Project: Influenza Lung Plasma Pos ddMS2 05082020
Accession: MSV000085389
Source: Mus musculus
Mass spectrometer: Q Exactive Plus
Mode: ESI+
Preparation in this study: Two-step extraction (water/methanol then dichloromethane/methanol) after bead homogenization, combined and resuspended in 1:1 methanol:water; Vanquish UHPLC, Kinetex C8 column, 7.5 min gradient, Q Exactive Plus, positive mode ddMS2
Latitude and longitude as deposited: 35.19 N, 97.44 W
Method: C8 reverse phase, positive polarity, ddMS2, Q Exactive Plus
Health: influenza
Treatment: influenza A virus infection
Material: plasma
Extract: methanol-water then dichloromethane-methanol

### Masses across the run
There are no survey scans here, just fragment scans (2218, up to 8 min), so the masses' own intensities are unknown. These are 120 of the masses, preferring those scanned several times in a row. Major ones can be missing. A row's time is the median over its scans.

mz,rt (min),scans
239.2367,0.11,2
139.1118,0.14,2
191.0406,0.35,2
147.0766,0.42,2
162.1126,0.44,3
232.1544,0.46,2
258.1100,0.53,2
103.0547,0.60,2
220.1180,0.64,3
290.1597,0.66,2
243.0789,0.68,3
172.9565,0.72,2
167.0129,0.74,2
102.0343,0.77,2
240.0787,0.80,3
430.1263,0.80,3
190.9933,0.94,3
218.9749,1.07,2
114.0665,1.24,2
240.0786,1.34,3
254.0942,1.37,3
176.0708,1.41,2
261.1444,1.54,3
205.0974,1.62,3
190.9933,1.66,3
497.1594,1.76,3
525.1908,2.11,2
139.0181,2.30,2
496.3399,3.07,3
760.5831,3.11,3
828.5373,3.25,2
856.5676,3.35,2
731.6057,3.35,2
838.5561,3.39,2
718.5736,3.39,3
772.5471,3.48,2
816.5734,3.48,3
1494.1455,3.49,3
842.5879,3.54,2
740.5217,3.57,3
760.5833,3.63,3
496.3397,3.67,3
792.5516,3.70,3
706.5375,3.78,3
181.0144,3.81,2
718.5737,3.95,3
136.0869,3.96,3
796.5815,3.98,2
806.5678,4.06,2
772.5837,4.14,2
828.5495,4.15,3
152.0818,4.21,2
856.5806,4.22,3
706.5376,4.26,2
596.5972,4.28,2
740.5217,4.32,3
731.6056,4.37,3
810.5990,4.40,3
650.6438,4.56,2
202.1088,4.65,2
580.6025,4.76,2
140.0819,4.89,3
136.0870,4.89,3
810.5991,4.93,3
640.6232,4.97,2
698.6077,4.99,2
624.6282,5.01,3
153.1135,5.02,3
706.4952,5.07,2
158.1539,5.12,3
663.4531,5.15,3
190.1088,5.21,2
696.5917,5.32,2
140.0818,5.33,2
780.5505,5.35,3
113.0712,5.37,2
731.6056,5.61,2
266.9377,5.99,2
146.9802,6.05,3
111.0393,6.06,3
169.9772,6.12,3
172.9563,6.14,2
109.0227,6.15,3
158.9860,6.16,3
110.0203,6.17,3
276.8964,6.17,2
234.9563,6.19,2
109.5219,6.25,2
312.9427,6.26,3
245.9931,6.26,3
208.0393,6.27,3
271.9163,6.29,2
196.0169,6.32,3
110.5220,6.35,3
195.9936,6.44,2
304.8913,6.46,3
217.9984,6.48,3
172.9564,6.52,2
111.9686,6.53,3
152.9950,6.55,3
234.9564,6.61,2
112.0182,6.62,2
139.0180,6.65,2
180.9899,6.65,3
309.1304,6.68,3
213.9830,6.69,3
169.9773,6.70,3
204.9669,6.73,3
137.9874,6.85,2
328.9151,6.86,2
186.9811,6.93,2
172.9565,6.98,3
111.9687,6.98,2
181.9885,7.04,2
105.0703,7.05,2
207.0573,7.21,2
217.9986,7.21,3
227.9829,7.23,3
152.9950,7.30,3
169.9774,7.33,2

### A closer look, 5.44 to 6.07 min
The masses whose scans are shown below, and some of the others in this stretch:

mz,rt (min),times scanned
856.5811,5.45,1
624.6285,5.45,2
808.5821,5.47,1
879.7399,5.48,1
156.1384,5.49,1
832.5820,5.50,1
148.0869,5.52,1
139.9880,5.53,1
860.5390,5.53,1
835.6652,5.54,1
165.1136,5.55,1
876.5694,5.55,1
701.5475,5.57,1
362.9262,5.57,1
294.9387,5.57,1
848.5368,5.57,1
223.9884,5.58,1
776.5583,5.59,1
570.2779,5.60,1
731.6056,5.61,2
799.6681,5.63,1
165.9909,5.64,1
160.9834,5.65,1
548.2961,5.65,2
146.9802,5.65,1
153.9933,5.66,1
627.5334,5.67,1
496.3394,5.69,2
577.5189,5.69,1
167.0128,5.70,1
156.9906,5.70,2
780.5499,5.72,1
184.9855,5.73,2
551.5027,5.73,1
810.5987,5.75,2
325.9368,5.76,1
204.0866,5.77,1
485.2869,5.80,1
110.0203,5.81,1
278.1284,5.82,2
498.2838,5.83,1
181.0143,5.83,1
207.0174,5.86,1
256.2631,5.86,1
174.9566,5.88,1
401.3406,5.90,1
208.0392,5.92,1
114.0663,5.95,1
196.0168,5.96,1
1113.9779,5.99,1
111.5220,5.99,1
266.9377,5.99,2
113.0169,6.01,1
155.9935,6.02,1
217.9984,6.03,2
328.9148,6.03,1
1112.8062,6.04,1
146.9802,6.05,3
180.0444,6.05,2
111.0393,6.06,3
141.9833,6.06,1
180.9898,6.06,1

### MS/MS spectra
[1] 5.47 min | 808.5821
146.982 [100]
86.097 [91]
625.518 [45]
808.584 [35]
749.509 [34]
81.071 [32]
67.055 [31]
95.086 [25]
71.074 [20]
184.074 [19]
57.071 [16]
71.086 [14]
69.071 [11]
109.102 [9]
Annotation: Ion C44H84NNaO8P+, likely [M+Na]+ of C44H84NO8P; structure open. Confidence 0.75. Class: Glycerophospholipids.
Assigned peaks: 57.071 C4H9+; 67.055 C5H7+; 69.071 C5H9+; 71.086 C5H11+; 81.071 C6H9+; 86.097 C5H12N+; 95.086 C7H11+; 109.102 C8H13+; 146.982 C2H5NaO4P+; 808.584 precursor

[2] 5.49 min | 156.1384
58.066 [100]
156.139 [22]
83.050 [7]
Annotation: [M+H]+ of C9H17NO, probably Triacetonamine, CC1(C)CC(=O)CC(C)(C)N1. Confidence 0.86. Class: Piperidines.
Ranked candidates for C9H17NO [M+H]+: Triacetonamine, CC1(C)CC(=O)CC(C)(C)N1 86%; something else 14%
Assigned peaks: 58.066 C3H8N+; 83.050 C5H7O+; 156.139 precursor

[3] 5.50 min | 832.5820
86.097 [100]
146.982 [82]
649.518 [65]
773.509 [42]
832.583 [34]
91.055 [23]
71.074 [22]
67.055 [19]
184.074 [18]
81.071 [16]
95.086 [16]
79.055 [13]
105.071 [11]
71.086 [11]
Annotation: Ion C46H84NNaO8P+, likely [M+Na]+ of C46H84NO8P; structure open. Confidence 0.84. Class: Glycerophospholipids.
Assigned peaks: 67.055 C5H7+; 71.086 C5H11+; 79.055 C6H7+; 81.071 C6H9+; 86.097 C5H12N+; 91.055 C7H7+; 95.086 C7H11+; 105.071 C8H9+; 146.982 C2H5NaO4P+; 832.583 precursor

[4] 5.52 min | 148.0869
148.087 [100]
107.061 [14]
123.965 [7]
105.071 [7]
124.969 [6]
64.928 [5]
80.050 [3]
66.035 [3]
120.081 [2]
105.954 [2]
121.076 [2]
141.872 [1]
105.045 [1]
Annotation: The ion is C8H10N3+.

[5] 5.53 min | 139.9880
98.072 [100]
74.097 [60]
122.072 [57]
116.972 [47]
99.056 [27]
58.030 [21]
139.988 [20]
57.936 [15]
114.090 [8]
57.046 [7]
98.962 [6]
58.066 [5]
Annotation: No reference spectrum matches. Formula: undetermined.

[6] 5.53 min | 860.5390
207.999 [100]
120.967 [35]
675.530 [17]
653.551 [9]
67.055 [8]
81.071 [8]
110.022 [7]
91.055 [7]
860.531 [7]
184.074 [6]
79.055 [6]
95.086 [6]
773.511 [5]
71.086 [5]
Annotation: Likely the lipid PS 40:5 (C46H80NO10P, [M+Na]+). Confidence 0.70.
Assigned peaks: 67.055 C5H7+; 71.086 C5H11+; 79.055 C6H7+; 81.071 C6H9+; 91.055 C7H7+; 95.086 C7H11+; 110.022 C3H5NNaO2+; 207.999 C3H8NNaO6P+

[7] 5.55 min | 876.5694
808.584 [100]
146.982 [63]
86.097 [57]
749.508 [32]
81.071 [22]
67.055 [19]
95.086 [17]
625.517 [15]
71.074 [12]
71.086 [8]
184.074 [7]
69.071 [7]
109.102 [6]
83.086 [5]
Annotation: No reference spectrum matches. Formula: undetermined. Low-mass fragments fit 109.102 C8H13+, 95.086 C7H11+, 86.097 C5H12N+, 83.086 C6H11+, 81.071 C6H9+, 71.086 C5H11+, 69.071 C5H9+, 67.055 C5H7+.

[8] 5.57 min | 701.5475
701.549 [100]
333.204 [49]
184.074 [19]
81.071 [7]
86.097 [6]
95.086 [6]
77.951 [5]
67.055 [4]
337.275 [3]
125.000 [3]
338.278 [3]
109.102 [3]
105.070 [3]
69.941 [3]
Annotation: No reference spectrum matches. Formula: undetermined. Low-mass fragments fit 109.102 C8H13+, 105.070 C8H9+, 95.086 C7H11+, 86.097 C5H12N+, 81.071 C6H9+, 67.055 C5H7+.

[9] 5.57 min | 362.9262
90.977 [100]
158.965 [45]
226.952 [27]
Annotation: Reads as salt cluster ion. Confidence 0.80.

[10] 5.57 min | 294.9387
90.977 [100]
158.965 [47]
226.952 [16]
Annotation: Reads as salt cluster ion. Confidence 0.80.

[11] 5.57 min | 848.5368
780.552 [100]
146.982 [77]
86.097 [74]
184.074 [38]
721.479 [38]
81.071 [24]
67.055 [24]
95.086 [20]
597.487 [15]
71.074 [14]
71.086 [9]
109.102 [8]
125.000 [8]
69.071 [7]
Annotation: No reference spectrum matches. Formula: undetermined. Low-mass fragments fit 109.102 C8H13+, 95.086 C7H11+, 86.097 C5H12N+, 81.071 C6H9+, 71.086 C5H11+, 69.071 C5H9+, 67.055 C5H7+.

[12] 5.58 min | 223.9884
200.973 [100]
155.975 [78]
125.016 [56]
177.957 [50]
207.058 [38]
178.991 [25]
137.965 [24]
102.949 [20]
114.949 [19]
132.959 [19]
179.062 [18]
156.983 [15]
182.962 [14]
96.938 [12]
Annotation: Reads as inorganic or metal-containing ion. Confidence 0.80.

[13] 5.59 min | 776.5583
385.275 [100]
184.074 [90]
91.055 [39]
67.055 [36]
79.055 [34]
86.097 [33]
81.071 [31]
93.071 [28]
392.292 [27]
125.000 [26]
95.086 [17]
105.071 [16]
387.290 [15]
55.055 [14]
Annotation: Ion formula probably C45H79NO7P+. Confidence 0.85. Class: Glycerophospholipids.
Assigned peaks: 55.055 C4H7+; 67.055 C5H7+; 79.055 C6H7+; 81.071 C6H9+; 86.097 C5H12N+; 91.055 C7H7+; 93.071 C7H9+; 95.086 C7H11+; 105.071 C8H9+; 125.000 C2H6O4P+; 184.074 C5H15NO4P+; 387.290 C25H39O3+

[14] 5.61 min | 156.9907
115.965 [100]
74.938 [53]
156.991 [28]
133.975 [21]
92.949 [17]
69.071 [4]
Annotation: Reads as inorganic or metal-containing ion. Confidence 0.80.

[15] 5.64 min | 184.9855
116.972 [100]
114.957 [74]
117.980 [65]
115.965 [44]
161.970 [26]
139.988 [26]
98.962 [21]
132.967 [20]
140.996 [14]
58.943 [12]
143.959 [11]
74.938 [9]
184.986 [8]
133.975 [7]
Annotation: Reads as inorganic or metal-containing ion. Confidence 0.80.

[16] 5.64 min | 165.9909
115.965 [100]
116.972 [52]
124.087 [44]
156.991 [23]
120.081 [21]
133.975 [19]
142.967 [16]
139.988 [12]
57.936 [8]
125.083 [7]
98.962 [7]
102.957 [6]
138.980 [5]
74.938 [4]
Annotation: Reads as inorganic or metal-containing ion. Confidence 0.80.

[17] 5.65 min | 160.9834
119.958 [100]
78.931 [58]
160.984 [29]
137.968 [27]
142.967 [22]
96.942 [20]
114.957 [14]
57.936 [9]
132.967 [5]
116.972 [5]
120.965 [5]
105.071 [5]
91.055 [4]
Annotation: Reads as inorganic or metal-containing ion. Confidence 0.80.

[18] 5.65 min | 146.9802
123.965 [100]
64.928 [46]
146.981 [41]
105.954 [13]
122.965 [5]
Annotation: Reads as inorganic or metal-containing ion. Confidence 0.80.

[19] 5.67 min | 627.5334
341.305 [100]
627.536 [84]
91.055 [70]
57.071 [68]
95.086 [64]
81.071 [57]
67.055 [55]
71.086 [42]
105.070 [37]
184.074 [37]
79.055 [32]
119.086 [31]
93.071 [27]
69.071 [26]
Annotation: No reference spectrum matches. Formula: undetermined. Low-mass fragments fit 119.086 C9H11+, 105.070 C8H9+, 95.086 C7H11+, 93.071 C7H9+, 91.055 C7H7+, 81.071 C6H9+, 79.055 C6H7+, 71.086 C5H11+, 69.071 C5H9+, 67.055 C5H7+, 57.071 C4H9+. Commonly read as 91.055 (benzyl or tropylium), though other structures fit.

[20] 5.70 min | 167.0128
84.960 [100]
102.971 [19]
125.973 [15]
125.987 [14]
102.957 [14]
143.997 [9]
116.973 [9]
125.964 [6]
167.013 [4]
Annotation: Reads as inorganic or metal-containing ion. Confidence 0.80.

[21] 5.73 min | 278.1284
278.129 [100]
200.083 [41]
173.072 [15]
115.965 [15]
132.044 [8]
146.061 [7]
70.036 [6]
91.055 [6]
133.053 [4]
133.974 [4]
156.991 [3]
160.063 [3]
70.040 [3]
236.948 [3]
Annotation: [M+H]+ of C17H15N3O, probably Coelenteramine, Nc1ncc(-c2ccc(O)cc2)nc1Cc1ccccc1. Confidence 0.86. Class: Phenols.
Ranked candidates for C17H15N3O [M+H]+: Coelenteramine, Nc1ncc(-c2ccc(O)cc2)nc1Cc1ccccc1 86%; something else 14%
Assigned peaks: 91.055 C7H7+ benzyl/tropylium; 132.044 C8H6NO+; 133.053 C8H7NO+•; 146.061 C9H8NO+; 173.072 C10H9N2O+; 200.083 C11H10N3O+ from *Cc1nc(-c2ccc(O)cc2)cnc1N; 278.129 precursor

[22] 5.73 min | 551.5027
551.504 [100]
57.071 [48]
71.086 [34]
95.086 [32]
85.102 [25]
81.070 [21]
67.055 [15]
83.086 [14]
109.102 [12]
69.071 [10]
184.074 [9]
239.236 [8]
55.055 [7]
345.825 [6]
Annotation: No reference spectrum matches. Formula: undetermined. Low-mass fragments fit 109.102 C8H13+, 95.086 C7H11+, 85.102 C6H13+, 83.086 C6H11+, 81.070 C6H9+, 71.086 C5H11+, 69.071 C5H9+, 67.055 C5H7+, 57.071 C4H9+, 55.055 C4H7+.

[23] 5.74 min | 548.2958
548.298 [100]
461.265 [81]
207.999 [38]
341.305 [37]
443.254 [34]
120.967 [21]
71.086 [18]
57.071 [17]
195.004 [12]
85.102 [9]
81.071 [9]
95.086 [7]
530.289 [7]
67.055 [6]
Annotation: The ion is C24H48NNaO9P+.

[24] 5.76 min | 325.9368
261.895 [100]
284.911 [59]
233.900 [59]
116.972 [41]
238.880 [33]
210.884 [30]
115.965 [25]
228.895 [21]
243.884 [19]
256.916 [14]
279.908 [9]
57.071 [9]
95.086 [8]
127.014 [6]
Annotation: Reads as inorganic or metal-containing ion. Confidence 0.80.

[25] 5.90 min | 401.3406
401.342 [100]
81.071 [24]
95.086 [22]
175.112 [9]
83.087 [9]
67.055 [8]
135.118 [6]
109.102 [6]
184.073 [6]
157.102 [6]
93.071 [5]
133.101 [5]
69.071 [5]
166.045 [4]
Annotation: Level 3: C27H44O2 | [M+H]+ | 7-Oxocholesterol or isomer | CC(C)CCCC(C)C1CCC2C3C(=O)C=C4CC(O)CCC4(C)C3CCC12C. Compound class: Lipids and lipid-like molecules > Steroids and steroid derivatives.
Assigned peaks: 67.055 C5H7+; 81.071 C6H9+; 83.087 C6H11+; 93.071 C7H9+; 95.086 C7H11+; 175.112 C12H15O+; 401.342 precursor

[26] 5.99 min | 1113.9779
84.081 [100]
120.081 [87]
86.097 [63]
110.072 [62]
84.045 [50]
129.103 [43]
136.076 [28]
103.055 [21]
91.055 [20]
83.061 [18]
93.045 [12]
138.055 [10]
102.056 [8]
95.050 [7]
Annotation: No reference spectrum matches. Formula: undetermined. Low-mass fragments fit 120.081 C8H10N+, 110.072 C5H8N3+, 103.055 C8H7+, 102.056 C4H8NO2+, 95.050 C6H7O+, 93.045 C5H5N2+, 91.055 C7H7+, 86.097 C5H12N+, 84.081 C5H10N+, 84.045 C4H6NO+, 83.061 C4H7N2+. Commonly read as 120.081 (phenylalanine immonium), 110.072 (histidine immonium), 91.055 (benzyl or tropylium), though other structures fit.

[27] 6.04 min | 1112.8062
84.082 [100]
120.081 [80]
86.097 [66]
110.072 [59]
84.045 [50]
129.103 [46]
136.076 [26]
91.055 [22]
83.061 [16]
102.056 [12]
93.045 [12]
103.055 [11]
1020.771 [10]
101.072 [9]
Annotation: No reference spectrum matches. Formula: undetermined. Low-mass fragments fit 136.076 C8H10NO+, 120.081 C8H10N+, 110.072 C5H8N3+, 103.055 C8H7+, 102.056 C4H8NO2+, 101.072 C4H9N2O+, 93.045 C5H5N2+, 91.055 C7H7+, 86.097 C5H12N+, 84.082 C5H10N+, 84.045 C4H6NO+, 83.061 C4H7N2+. Commonly read as 136.076 (tyrosine immonium), 120.081 (phenylalanine immonium), 110.072 (histidine immonium), though other structures fit.

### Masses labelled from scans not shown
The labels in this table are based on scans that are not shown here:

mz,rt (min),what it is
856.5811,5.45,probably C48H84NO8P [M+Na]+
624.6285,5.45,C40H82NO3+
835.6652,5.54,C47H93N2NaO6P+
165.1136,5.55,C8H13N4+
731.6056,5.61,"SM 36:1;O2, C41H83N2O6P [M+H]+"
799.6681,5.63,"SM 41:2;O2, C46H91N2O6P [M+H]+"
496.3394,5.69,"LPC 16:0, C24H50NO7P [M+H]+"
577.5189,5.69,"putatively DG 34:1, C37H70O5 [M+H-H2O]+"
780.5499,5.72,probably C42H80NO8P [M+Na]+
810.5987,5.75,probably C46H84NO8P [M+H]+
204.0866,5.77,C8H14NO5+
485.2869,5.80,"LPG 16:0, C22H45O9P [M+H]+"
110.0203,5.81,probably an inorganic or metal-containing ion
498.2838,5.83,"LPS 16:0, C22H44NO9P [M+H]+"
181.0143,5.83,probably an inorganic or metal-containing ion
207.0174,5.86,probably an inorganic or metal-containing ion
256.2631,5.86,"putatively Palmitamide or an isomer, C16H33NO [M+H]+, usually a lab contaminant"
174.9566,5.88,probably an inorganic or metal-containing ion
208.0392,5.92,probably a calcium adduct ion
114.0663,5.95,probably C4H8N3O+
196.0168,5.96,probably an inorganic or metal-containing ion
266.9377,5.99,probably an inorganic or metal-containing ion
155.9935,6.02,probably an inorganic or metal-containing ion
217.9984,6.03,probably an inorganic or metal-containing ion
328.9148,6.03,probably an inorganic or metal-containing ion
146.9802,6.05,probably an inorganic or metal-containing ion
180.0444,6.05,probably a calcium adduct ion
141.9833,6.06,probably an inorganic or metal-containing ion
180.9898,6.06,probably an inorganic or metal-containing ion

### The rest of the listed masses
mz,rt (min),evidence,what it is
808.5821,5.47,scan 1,probably C44H84NO8P [M+Na]+
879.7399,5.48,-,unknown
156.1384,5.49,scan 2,"likely Triacetonamine, C9H17NO [M+H]+, usually a lab contaminant"
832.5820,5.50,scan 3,probably C46H84NO8P [M+Na]+
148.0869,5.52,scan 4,probably C8H10N3+
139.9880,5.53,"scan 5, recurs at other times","unknown (perhaps background, or a peak's tail)"
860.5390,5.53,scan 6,"likely PS 40:5, C46H80NO10P [M+Na]+"
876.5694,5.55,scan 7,unknown
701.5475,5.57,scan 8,unknown
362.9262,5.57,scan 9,probably a salt cluster ion
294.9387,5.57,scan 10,probably a salt cluster ion
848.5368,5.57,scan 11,unknown
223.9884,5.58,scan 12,probably an inorganic or metal-containing ion
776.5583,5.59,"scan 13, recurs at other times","tentatively C45H79NO7P+ (perhaps background, or a peak's tail)"
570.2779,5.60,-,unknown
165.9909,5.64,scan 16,probably an inorganic or metal-containing ion
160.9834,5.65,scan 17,probably an inorganic or metal-containing ion
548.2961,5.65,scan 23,probably C24H48NNaO9P+
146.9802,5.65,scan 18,probably an inorganic or metal-containing ion
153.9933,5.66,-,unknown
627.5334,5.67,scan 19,unknown
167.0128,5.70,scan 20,probably an inorganic or metal-containing ion
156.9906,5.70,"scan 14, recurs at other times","probably an inorganic or metal-containing ion (perhaps background, or a peak's tail)"
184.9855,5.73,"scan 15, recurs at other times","probably an inorganic or metal-containing ion (perhaps background, or a peak's tail)"
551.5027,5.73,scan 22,unknown
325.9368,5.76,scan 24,probably an inorganic or metal-containing ion
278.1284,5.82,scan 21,"likely Coelenteramine, C17H15N3O [M+H]+"
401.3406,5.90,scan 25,"tentatively 7-Oxocholesterol or an isomer, C27H44O2 [M+H]+"
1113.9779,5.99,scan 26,unknown
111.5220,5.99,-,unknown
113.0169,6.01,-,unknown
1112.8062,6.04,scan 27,unknown
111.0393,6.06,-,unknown